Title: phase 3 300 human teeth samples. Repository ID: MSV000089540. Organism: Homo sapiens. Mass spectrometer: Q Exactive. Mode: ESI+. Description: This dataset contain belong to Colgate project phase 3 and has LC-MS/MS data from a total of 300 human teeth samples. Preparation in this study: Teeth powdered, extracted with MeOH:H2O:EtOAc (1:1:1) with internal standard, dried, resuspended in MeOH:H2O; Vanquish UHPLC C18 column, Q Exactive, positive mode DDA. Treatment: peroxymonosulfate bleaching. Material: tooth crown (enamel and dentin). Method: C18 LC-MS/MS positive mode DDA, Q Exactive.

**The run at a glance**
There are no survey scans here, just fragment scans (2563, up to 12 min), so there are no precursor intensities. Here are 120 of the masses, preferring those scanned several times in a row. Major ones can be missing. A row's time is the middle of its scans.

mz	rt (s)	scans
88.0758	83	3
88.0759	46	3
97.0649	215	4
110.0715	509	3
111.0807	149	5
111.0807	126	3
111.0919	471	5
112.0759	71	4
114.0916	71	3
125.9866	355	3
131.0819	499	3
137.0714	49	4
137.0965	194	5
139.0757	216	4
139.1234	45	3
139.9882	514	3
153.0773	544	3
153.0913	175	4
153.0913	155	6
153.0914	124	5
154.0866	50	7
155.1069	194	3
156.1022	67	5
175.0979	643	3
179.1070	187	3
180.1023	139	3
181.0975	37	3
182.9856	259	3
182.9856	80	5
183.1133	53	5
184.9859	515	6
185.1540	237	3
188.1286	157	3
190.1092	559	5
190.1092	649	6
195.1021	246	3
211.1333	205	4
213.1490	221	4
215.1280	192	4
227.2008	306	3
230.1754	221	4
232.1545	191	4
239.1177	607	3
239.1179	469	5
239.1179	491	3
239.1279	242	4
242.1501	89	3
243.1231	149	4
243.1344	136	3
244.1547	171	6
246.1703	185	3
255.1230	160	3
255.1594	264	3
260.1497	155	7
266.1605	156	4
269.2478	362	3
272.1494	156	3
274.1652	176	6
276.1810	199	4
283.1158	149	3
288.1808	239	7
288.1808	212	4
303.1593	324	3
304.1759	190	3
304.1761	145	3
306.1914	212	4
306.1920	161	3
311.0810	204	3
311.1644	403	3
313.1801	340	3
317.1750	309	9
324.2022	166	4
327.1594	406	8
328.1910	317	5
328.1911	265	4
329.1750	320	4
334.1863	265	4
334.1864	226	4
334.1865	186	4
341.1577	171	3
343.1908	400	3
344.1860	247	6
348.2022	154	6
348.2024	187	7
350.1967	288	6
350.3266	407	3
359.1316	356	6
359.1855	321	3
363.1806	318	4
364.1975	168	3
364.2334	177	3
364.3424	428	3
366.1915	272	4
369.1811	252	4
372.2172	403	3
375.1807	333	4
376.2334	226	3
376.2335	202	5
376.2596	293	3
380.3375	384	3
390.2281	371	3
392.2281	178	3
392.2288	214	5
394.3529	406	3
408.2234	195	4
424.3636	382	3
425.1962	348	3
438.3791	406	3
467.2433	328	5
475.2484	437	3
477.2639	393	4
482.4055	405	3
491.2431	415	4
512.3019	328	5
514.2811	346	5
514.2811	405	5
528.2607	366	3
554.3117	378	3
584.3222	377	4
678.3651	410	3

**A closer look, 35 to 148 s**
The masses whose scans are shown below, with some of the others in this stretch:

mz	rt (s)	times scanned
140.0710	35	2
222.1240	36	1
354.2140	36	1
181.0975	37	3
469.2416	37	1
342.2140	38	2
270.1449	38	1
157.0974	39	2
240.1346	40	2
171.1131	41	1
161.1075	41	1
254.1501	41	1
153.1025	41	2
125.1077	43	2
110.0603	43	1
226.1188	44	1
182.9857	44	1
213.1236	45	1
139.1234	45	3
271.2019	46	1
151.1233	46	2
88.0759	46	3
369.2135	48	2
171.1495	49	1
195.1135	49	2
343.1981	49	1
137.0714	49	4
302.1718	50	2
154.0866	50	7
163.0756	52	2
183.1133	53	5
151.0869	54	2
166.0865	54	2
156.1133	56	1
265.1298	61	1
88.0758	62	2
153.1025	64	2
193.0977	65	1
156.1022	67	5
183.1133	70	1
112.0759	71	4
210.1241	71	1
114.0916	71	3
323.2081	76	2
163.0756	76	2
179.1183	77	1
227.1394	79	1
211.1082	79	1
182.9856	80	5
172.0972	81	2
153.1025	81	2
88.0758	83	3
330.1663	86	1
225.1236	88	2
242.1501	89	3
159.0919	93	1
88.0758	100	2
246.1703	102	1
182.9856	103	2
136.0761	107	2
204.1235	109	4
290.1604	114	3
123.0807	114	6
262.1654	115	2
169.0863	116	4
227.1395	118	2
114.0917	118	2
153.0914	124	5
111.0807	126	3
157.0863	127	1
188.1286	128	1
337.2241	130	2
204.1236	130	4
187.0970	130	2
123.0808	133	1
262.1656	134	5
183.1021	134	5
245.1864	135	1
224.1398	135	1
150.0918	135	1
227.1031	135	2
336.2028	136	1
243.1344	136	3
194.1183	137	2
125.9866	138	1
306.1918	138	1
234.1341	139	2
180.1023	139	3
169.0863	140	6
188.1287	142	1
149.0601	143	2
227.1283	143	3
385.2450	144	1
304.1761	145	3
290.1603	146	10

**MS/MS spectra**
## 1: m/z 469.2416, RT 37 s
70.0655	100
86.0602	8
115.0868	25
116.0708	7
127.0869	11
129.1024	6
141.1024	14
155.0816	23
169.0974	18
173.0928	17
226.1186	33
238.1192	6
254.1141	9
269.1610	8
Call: C20H33N6O7+; most likely C20H32N6O7 as [M+H]+. No structure assigned. Confidence 0.97.

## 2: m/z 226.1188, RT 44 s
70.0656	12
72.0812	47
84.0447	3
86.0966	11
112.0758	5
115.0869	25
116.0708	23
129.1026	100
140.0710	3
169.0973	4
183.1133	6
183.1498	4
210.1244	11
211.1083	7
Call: Composition C10H16N3O3+; not identified further. This ion alone may not settle the call. Confidence 0.94.

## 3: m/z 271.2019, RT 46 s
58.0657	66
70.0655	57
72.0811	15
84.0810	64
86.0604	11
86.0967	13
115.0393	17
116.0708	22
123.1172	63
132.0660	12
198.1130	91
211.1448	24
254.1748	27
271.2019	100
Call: C14H27N2O3+; most likely C14H26N2O3 as [M+H]+. No structure assigned. Confidence 0.96.
Chance of each structure for C14H26N2O3 [M+H]+: COC(=O)CCC(=O)NC1CC(C)(C)NC(C)(C)C1, p=0.19; CC1(C)CC(NC(=O)CCCC(=O)O)CC(C)(C)N1, p=0.13; something else, p=0.68

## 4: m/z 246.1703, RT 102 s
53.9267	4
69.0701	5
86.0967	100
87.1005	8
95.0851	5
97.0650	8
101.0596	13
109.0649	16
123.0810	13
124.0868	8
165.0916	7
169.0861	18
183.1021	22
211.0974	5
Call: Composition C12H24NO4+; not identified further. Confidence 0.99. Class: Carboxylic acids and derivatives.

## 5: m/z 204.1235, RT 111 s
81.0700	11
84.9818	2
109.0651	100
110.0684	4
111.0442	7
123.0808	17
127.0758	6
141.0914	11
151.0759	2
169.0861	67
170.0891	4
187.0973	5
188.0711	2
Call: Composition C9H18NO4+; not identified further. Confidence 1.00.

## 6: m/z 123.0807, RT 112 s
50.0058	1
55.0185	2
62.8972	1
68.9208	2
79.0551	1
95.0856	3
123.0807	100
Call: Composition C8H11O+; not identified further. Confidence 0.93.
Chance of each structure for C8H10O [M+H]+: 3,3a,4,5-tetrahydro-1H-pentalen-2-one, O=C1CC2=CCCC2C1, p=0.08; 3-ethenylidenehex-4-enal, C=C=C(C=CC)CC=O, p=0.05; 2-prop-1-en-2-ylcyclopent-3-en-1-one, C=C(C)C1C=CCC1=O, p=0.05; 5-methylidene-4-[(E)-prop-1-enyl]-2H-furan, C=C1OCC=C1C=CC, p=0.05; something else, p=0.77

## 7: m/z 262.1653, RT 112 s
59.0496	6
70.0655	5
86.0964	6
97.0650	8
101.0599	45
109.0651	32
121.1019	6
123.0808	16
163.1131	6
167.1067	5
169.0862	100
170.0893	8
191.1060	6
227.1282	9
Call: C12H24NO5+; most likely C12H20O5 as [M+NH4]+. No structure assigned. Confidence 0.96.

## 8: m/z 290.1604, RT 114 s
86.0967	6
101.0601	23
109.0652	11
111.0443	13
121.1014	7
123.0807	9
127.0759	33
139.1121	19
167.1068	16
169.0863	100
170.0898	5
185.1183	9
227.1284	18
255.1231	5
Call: C13H24NO6+; most likely C13H20O6 as [M+NH4]+. No structure assigned. Confidence 0.92.
Chance of each structure for C13H20O6 [M+NH4]+: 6,8-dioxotridecanedioic acid, O=C(O)CCCCC(=O)CC(=O)CCCCC(=O)O, p=0.05; CCC1CC(=O)OC(C)CC(=O)OC(C)CC(=O)O1, p=0.03; CC(C)(CC(=O)CC(=O)CC(C)(C)C(=O)O)C(=O)O (in silico), p=0.03; something else, p=0.89

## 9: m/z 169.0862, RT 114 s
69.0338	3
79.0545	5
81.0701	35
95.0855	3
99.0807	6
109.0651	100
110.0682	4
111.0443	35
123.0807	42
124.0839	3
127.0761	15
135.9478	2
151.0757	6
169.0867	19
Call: Composition C9H13O3+; not identified further. Confidence 1.00.

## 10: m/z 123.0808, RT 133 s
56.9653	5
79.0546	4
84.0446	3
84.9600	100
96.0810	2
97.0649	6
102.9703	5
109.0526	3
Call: Composition C8H11O+; not identified further. May be an in-source fragment. Much of the strong signal is not assigned to this ion.

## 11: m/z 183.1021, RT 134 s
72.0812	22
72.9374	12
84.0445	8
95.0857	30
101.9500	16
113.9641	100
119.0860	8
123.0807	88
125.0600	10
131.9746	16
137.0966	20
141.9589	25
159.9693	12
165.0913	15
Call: Precursor loses H2O to 165.0913, CH2O2 to 137.0966. C10H15O3+; most likely C10H14O3 as [M+H]+. No structure assigned. Much of the strong signal is not assigned to this ion.

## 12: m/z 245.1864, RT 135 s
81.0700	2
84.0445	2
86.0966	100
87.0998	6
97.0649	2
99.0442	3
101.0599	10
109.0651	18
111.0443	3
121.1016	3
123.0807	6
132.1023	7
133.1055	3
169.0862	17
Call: [M+H]+ of C12H24N2O3; a weak lead is Leucylleucine, CC(C)CC(N)C(=O)NC(CC(C)C)C(=O)O or something close to it. Confidence 0.67.

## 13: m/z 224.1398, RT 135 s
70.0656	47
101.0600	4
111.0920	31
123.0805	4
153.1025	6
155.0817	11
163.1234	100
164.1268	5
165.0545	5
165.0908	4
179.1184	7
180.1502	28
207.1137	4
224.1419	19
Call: Precursor loses CO2 to 180.1502. Composition C11H18N3O2+; not identified further. A better scan would help confirm this. Confidence 0.95.

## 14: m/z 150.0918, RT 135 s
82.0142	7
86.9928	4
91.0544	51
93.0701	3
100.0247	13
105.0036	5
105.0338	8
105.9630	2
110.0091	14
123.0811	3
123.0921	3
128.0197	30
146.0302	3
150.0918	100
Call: Precursor loses C2H7N to 105.0338. Composition C9H12NO+; not identified further.

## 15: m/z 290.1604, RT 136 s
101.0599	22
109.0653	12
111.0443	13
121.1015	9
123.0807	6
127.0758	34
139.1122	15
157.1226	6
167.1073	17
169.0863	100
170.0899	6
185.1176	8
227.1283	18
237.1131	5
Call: Composition C13H24NO6+; not identified further. Confidence 0.99.

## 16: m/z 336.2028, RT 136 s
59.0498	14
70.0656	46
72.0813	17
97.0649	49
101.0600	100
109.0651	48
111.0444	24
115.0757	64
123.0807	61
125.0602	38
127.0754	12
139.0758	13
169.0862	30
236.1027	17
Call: Composition C15H30NO7+; not identified further. Confidence 0.91.

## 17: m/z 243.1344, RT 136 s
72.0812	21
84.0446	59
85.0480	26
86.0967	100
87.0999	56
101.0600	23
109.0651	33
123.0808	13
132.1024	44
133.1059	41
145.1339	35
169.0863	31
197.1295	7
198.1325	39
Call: C11H19N2O4+; most likely C11H18N2O4 as [M+H]+. No structure assigned. Confidence 0.81.
Chance of each structure for C11H18N2O4 [M+H]+: Pyroglutamylleucine, CC(C)CC(NC(=O)C1CCC(=O)N1)C(=O)O, p=0.09; CC=C(NC=O)C(=O)NC(CC(C)C)C(=O)O (in silico), p=0.03; something else, p=0.88

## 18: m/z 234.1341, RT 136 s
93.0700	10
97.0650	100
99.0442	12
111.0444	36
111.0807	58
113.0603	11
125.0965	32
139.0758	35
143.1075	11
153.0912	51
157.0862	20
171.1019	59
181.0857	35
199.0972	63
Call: C10H20NO5+; most likely C10H16O5 as [M+NH4]+. No structure assigned. Confidence 0.98.

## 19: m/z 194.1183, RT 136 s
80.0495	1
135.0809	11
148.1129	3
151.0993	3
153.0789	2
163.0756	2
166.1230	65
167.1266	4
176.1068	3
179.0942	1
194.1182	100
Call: C11H16NO2+; most likely C11H15NO2 as [M+H]+. No structure assigned. Confidence 0.87.

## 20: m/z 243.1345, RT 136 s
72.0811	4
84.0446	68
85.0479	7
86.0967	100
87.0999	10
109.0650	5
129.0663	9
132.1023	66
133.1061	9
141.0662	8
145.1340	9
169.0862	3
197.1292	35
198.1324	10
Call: Level 3: related to the [M+H]+ ion of Pyroglutamylvaline, CC(C)C(NC(=O)C1CCC(=O)N1)C(=O)O, with +CH2 (+14.0157 Da). 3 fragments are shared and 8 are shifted. So [M+H]+ of C11H18N2O4. Likely change: one more CH2 (methylated form or homolog). The link is tentative.

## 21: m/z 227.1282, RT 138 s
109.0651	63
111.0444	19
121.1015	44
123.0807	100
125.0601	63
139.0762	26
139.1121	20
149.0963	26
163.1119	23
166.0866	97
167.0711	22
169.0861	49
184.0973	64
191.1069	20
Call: Composition C12H19O4+; not identified further. Confidence 1.00.

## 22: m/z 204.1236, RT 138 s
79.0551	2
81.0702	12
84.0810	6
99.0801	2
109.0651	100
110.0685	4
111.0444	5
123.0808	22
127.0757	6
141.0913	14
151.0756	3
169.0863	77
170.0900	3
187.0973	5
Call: Composition C9H18NO4+; not identified further. Confidence 1.00.

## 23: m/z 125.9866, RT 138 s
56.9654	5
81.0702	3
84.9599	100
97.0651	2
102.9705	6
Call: Likely calcium adduct ion: CaC3H4NO2+. Confidence 0.65.

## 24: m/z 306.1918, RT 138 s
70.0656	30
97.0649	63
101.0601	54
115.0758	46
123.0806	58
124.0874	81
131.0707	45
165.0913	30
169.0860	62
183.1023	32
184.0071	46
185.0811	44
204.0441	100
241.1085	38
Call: Tentative composition C14H28NO6+. This ion alone may not settle the call. Confidence 0.85.

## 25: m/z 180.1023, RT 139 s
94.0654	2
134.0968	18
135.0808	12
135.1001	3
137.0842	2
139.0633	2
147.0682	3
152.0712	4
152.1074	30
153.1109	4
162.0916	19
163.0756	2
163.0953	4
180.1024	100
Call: C10H14NO2+; most likely C10H13NO2 as [M+H]+. No structure assigned. Confidence 0.91.

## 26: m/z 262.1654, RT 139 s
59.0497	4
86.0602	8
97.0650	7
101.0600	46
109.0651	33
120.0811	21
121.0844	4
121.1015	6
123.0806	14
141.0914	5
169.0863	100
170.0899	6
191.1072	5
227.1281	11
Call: Composition C12H24NO5+; not identified further. Confidence 1.00.

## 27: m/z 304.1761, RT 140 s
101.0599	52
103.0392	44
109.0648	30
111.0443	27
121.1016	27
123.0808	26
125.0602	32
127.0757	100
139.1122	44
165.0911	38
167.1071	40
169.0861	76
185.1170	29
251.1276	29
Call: C14H26NO6+; most likely C14H22O6 as [M+NH4]+. No structure assigned. Confidence 0.96.

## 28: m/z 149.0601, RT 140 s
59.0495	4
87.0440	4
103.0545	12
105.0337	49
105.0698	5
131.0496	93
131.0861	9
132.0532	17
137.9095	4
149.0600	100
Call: C9H9O2+; most likely C9H8O2 as [M+H]+. No structure assigned. Confidence 0.98.

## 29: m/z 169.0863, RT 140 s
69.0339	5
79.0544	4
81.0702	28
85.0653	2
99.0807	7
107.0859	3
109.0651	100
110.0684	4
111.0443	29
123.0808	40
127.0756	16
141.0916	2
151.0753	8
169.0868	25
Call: Composition C9H13O3+; not identified further. Confidence 1.00.

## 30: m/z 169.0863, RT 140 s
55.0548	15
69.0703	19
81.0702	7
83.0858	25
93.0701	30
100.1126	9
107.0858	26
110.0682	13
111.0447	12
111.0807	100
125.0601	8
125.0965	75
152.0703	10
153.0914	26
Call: Composition C9H13O3+; not identified further. Confidence 1.00.

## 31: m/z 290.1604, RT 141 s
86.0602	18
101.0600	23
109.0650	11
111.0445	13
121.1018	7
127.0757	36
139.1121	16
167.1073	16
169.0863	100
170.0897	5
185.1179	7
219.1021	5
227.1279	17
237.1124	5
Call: C13H24NO6+; most likely C13H20O6 as [M+NH4]+. No structure assigned. Confidence 0.92.
Chance of each structure for C13H20O6 [M+NH4]+: 6,8-dioxotridecanedioic acid, O=C(O)CCCCC(=O)CC(=O)CCCCC(=O)O, p=0.05; CCC1CC(=O)OC(C)CC(=O)OC(C)CC(=O)O1, p=0.03; CC(C)(CC(=O)CC(=O)CC(C)(C)C(=O)O)C(=O)O (in silico), p=0.03; something else, p=0.89

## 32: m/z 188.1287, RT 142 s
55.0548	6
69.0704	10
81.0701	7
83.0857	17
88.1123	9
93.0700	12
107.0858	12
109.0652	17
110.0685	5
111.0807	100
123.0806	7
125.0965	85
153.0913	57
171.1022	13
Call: Composition C9H18NO3+; not identified further. Confidence 1.00. Class: Lactones.

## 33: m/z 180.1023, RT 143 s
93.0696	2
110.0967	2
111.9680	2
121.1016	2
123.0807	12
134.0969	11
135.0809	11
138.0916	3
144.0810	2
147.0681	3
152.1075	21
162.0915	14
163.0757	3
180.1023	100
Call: C10H14NO2+; most likely C10H13NO2 as [M+H]+. No structure assigned. Confidence 0.89.

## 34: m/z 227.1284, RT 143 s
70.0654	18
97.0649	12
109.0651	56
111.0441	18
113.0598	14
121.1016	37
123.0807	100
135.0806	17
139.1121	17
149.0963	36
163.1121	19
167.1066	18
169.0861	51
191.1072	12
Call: The ion is best explained as C12H19O4+.

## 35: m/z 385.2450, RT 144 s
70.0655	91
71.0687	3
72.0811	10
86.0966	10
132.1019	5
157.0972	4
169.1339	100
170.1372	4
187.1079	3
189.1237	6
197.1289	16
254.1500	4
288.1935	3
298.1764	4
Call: C18H33N4O5+; most likely C18H32N4O5 as [M+H]+. No structure assigned. Confidence 0.99.

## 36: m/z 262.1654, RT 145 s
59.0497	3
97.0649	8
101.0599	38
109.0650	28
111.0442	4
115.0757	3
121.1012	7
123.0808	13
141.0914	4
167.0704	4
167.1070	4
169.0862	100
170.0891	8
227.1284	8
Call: C12H24NO5+; most likely C12H20O5 as [M+NH4]+. No structure assigned. Confidence 0.97.

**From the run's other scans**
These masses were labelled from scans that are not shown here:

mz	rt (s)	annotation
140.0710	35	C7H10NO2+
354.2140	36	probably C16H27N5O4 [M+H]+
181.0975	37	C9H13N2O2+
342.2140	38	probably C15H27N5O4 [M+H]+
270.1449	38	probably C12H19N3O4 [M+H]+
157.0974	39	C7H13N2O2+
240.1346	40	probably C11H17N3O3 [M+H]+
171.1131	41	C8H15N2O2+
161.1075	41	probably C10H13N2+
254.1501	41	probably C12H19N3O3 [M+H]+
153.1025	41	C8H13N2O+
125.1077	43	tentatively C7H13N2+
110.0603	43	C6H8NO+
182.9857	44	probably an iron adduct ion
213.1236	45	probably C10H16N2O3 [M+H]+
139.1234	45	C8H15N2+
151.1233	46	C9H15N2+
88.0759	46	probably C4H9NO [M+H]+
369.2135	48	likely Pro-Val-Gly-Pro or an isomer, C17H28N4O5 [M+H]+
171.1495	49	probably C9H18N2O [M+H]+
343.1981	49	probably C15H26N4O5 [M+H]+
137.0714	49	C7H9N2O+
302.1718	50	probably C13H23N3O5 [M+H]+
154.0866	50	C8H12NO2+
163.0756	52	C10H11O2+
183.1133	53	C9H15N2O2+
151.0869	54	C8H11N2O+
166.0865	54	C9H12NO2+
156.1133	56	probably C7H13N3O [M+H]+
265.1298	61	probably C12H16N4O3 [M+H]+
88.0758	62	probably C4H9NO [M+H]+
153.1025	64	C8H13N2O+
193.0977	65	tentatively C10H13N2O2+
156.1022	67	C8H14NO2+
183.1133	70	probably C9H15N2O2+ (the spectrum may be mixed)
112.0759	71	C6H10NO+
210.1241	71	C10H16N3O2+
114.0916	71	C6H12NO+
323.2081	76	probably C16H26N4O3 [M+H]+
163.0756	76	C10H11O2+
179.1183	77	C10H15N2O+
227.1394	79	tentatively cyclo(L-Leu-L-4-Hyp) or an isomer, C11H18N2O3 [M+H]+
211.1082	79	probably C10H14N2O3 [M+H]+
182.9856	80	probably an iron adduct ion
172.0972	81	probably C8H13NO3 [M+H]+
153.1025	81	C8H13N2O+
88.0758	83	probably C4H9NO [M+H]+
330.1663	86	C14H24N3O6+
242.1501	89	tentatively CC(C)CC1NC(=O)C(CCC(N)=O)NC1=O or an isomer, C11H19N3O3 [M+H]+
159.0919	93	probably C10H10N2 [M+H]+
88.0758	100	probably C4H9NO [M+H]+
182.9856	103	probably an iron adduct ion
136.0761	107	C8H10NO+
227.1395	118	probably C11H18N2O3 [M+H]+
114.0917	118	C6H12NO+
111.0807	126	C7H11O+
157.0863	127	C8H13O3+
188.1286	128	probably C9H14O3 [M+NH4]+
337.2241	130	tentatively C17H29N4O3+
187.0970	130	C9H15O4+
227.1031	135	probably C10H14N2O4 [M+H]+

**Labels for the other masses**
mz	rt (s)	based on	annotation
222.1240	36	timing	probably [M+H-H2O]+ of the molecule that gives 240.1346 (C11H17N3O3)
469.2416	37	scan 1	probably C20H32N6O7 [M+H]+
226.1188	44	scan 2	probably C10H16N3O3+
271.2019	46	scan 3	probably C14H26N2O3 [M+H]+
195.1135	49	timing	probably [M+H-H2O]+ of the molecule that gives 213.1236 (C10H16N2O3)
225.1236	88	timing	probably [M+H-NH3]+ of the molecule that gives 242.1501 (tentatively CC(C)CC1NC(=O)C(CCC(N)=O)NC1=O or an isomer)
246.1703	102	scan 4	C12H24NO4+
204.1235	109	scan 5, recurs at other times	C9H18NO4+ (perhaps background, or a peak's tail)
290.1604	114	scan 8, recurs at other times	probably C13H20O6 [M+NH4]+ (perhaps background, or a peak's tail)
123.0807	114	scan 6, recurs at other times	C8H11O+ (perhaps background, or a peak's tail)
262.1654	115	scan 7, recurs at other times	probably C12H20O5 [M+NH4]+ (perhaps background, or a peak's tail)
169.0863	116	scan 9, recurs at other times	C9H13O3+ (perhaps background, or a peak's tail)
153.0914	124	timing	probably [M+H-H2O]+ of the molecule that gives 188.1286 (C9H14O3)
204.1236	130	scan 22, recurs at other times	C9H18NO4+ (perhaps background, or a peak's tail)
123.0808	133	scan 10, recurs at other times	probably C8H11O+ (the spectrum may be mixed) (perhaps background, or a peak's tail)
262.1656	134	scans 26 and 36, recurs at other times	probably C12H20O5 [M+NH4]+ (perhaps background, or a peak's tail)
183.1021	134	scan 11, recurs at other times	probably C10H14O3 [M+H]+ (the spectrum may be mixed) (perhaps background, or a peak's tail)
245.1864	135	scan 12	tentatively Leucylleucine or an isomer, C12H24N2O3 [M+H]+
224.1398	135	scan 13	probably C11H18N3O2+
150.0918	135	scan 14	probably C9H12NO+
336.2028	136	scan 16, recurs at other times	C15H30NO7+ (perhaps background, or a peak's tail)
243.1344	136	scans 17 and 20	probably C11H18N2O4 [M+H]+
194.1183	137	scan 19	probably C11H15NO2 [M+H]+
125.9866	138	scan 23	probably a calcium adduct ion
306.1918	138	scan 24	tentatively C14H28NO6+
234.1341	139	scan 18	probably C10H16O5 [M+NH4]+
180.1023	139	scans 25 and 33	probably C10H13NO2 [M+H]+
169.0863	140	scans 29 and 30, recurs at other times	C9H13O3+ (perhaps background, or a peak's tail)
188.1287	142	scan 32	C9H18NO3+
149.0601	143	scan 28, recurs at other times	probably C9H8O2 [M+H]+ (perhaps background, or a peak's tail)
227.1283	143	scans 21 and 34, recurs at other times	C12H19O4+ (perhaps background, or a peak's tail)
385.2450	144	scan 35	probably C18H32N4O5 [M+H]+
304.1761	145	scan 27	probably C14H22O6 [M+NH4]+
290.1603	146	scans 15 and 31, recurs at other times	probably C13H20O6 [M+NH4]+ (perhaps background, or a peak's tail)

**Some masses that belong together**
- At 40 s, 2 masses probably come from one molecule, C11H17N3O3: 240.1346 [M+H]+ and 222.1240 [M+H-H2O]+.
- At 45 s, 2 masses probably come from one molecule, C10H16N2O3: 213.1236 [M+H]+ and 195.1135 [M+H-H2O]+.
- At 89 s, 2 masses probably come from one molecule, tentatively CC(C)CC1NC(=O)C(CCC(N)=O)NC1=O or an isomer (C11H19N3O3): 242.1501 [M+H]+ and 225.1236 [M+H-NH3]+.
- At 128 s, 2 masses probably come from one molecule, C9H14O3: 188.1286 [M+NH4]+ and 153.0914 [M+H-H2O]+.